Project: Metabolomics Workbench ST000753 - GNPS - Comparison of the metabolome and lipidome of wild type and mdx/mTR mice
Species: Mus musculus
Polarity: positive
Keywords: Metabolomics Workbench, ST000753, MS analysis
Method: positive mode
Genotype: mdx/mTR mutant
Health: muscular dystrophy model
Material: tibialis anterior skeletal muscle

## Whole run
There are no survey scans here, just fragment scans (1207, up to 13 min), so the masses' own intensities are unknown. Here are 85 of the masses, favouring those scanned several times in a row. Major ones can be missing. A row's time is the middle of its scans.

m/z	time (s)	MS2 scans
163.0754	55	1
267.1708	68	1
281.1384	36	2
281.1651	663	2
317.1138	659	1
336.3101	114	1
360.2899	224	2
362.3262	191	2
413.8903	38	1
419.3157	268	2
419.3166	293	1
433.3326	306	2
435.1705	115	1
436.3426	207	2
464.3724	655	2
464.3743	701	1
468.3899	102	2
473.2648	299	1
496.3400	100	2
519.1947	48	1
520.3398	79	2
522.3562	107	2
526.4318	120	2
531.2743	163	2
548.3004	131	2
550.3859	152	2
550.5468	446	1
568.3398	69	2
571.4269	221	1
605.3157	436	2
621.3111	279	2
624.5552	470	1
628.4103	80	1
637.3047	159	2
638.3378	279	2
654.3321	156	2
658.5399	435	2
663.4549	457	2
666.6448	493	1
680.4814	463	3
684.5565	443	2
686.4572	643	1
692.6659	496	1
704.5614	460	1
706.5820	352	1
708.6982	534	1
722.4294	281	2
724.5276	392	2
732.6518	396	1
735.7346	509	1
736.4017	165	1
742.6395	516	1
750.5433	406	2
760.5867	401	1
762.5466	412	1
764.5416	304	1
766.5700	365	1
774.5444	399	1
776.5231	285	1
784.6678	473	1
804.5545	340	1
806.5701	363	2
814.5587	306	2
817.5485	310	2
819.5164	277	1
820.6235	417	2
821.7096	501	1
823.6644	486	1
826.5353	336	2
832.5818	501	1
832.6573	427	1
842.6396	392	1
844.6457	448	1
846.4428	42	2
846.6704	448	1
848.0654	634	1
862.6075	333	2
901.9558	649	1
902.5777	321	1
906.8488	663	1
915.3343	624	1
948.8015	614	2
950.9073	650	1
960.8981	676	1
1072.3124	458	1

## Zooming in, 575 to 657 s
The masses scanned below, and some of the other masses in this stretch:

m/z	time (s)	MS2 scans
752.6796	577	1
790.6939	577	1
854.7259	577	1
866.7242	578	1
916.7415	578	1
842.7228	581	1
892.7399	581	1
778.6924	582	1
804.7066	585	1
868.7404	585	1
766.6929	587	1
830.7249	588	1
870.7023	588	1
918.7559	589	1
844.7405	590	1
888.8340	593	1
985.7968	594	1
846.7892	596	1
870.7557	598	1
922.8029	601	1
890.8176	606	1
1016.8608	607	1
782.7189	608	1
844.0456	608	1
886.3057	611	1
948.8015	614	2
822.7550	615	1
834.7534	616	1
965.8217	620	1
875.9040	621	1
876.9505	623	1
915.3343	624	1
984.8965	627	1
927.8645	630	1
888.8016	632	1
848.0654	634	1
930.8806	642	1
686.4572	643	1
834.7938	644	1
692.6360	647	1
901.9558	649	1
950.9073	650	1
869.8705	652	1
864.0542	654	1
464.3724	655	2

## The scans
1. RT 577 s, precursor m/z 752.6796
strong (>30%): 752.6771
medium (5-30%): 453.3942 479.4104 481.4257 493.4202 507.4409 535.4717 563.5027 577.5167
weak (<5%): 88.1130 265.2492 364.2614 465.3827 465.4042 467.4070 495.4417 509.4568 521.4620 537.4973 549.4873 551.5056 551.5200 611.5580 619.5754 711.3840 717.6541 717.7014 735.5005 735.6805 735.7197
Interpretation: Lipid: TG 43:1 (C46H86O6, [M+NH4]+).

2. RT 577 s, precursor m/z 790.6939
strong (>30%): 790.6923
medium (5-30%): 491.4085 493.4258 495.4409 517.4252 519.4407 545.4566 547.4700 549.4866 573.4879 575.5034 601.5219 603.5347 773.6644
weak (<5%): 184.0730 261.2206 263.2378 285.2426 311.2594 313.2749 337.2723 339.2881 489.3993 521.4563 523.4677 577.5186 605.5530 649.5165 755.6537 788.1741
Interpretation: [M+NH4]+ of TG 46:3, C49H88O6 (rule-based lipid annotation). Only the total of carbons and double bonds is known.

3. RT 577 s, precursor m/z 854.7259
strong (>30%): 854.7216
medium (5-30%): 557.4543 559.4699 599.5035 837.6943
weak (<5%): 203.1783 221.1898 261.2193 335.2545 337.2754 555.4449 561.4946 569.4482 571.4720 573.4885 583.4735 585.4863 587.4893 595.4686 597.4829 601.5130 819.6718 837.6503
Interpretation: Assigned ions: 599.5035 C39H67O4+, 559.4699 C36H63O4+, 557.4543 C36H61O4+. Level 3: TG 51:6 | C54H92O6 | [M+NH4]+. Only the total of carbons and double bonds is known.

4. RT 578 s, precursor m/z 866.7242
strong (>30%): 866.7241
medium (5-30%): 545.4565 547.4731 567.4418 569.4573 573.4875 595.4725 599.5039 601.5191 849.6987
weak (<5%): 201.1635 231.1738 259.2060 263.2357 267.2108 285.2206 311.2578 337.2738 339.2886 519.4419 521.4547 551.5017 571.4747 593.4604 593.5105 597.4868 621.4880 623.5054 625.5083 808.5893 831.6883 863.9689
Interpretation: Lipid: TG 52:7 (C55H92O6, [M+NH4]+). Sum composition; the individual chains are not resolved.

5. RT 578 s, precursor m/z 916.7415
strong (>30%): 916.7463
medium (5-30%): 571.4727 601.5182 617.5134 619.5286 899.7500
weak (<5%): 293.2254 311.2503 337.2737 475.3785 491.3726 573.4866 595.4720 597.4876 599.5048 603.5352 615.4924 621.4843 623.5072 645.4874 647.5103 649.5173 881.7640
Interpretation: [M+NH4]+ of TG 56:10, C59H94O6 (rule-based lipid annotation).

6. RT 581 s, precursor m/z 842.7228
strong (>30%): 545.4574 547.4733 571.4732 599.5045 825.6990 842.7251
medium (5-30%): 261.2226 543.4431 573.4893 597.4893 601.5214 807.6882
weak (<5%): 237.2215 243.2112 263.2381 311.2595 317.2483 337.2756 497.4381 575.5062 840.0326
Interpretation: Fragments: 825.6990 C53H93O6+, 599.5045 C39H67O4+, 573.4893 C37H65O4+, 571.4732 C37H63O4+, 547.4733 C35H63O4+, 545.4574 C35H61O4+. Level 3: TG 50:5 | C53H92O6 | [M+NH4]+. Only the total of carbons and double bonds is known.

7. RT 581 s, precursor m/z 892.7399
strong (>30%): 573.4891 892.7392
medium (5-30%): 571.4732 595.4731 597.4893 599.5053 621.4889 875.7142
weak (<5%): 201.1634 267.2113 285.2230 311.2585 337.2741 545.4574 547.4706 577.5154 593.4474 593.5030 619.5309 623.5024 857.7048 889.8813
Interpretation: Composition C57H98NO6+; not identified further. Confidence 1.00.

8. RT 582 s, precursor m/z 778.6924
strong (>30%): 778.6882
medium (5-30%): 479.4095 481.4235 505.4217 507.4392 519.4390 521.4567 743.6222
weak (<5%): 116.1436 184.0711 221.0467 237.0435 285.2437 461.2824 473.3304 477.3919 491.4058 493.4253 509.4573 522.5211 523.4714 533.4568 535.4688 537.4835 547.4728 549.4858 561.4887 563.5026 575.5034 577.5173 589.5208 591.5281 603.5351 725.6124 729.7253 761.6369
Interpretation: Level 3: TG 45:2 | C48H88O6 | [M+NH4]+. Sum composition; the individual chains are not resolved.

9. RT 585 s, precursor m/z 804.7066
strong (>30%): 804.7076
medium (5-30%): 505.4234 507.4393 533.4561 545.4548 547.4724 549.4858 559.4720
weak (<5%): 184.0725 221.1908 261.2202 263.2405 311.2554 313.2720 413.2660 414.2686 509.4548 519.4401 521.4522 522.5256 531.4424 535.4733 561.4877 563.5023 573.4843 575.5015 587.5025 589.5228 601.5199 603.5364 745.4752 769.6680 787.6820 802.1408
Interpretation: triacylglycerol; TG 47:3; C50H90O6; [M+NH4]+.

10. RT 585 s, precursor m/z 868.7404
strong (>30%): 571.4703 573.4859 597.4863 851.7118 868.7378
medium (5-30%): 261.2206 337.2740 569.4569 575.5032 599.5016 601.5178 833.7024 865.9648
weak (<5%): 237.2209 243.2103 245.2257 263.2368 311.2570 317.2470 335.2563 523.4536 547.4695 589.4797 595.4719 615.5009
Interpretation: Peaks explained: 851.7118 C55H95O6+, 833.7024 C55H93O5+, 599.5016 C39H67O4+, 597.4863 C39H65O4+, 573.4859 C37H65O4+, 571.4703 C37H63O4+. [M+NH4]+ of TG 52:6, C55H94O6 (rule-based lipid annotation). Sum composition; the individual chains are not resolved.

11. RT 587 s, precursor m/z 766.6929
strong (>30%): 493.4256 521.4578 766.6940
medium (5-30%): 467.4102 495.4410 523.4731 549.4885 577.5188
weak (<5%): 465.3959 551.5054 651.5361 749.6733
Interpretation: Fragment formulas: 549.4885 C35H65O4+, 521.4578 C33H61O4+, 493.4256 C31H57O4+. triacylglycerol; TG 44:1; C47H88O6; [M+NH4]+. Sum composition; the individual chains are not resolved.

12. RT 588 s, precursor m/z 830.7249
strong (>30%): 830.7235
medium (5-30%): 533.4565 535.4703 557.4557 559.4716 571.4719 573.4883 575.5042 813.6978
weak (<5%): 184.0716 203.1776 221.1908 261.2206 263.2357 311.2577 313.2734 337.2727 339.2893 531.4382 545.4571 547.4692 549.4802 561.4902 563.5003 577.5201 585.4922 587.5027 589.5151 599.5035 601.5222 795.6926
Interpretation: Assigned ions: 575.5042 C37H67O4+, 573.4883 C37H65O4+, 533.4565 C34H61O4+. Lipid: TG 49:4 (C52H92O6, [M+NH4]+). Only the total of carbons and double bonds is known.

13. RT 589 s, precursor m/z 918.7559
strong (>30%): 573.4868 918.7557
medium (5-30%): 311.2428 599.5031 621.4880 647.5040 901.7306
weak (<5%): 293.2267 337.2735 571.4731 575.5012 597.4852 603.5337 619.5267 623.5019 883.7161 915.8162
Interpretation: triacylglycerol; TG 56:9; C59H96O6; [M+NH4]+. Only the total of carbons and double bonds is known.

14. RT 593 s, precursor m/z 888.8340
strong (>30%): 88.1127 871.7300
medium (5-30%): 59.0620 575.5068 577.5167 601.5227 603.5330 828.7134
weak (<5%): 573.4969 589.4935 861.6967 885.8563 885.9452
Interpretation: Ion formula probably C57H110NO5+. This spectrum alone may not be enough to confirm it. Confidence 0.53.

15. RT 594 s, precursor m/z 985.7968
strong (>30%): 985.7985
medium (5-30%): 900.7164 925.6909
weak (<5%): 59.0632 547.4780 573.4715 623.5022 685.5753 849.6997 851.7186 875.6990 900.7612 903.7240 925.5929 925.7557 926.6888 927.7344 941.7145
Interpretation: Composition C63H105N2O6+; not identified further. This ion alone may not settle the call.

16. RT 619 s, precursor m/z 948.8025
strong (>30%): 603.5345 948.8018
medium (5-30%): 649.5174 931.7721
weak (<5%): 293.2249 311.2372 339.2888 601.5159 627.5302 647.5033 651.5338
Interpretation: triacylglycerol; TG 58:8; C61H102O6; [M+NH4]+.

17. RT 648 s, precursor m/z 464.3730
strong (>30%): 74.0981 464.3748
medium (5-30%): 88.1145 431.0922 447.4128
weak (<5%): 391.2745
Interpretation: Ion formula probably C28H50NO4+. A better scan would help confirm this.

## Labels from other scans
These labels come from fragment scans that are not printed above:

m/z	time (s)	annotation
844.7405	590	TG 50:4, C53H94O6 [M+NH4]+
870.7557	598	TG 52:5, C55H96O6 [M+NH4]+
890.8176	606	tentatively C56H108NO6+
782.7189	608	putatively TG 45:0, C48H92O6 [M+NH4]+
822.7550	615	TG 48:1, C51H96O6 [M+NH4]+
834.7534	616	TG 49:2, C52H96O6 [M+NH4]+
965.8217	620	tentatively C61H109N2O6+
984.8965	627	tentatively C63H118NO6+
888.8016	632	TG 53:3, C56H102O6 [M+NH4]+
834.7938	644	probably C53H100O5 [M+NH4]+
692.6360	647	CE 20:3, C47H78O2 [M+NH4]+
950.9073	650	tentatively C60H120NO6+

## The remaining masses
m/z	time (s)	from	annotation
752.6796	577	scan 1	TG 43:1, C46H86O6 [M+NH4]+
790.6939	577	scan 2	TG 46:3, C49H88O6 [M+NH4]+
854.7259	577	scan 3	TG 51:6, C54H92O6 [M+NH4]+
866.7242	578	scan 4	TG 52:7, C55H92O6 [M+NH4]+
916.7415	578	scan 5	TG 56:10, C59H94O6 [M+NH4]+
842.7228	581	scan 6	TG 50:5, C53H92O6 [M+NH4]+
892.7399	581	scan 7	C57H98NO6+
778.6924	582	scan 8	TG 45:2, C48H88O6 [M+NH4]+
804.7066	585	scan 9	TG 47:3, C50H90O6 [M+NH4]+
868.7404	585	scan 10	TG 52:6, C55H94O6 [M+NH4]+
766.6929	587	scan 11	TG 44:1, C47H88O6 [M+NH4]+
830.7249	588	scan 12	TG 49:4, C52H92O6 [M+NH4]+
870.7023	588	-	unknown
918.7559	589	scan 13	TG 56:9, C59H96O6 [M+NH4]+
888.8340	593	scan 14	tentatively C57H110NO5+
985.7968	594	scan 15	probably C63H105N2O6+
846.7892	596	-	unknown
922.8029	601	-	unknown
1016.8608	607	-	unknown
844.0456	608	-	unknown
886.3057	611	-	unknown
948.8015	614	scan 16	TG 58:8, C61H102O6 [M+NH4]+
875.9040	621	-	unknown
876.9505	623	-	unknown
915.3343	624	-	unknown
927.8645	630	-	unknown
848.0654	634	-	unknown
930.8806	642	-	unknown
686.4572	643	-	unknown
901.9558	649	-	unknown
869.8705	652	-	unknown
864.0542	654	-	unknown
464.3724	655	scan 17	tentatively C28H50NO4+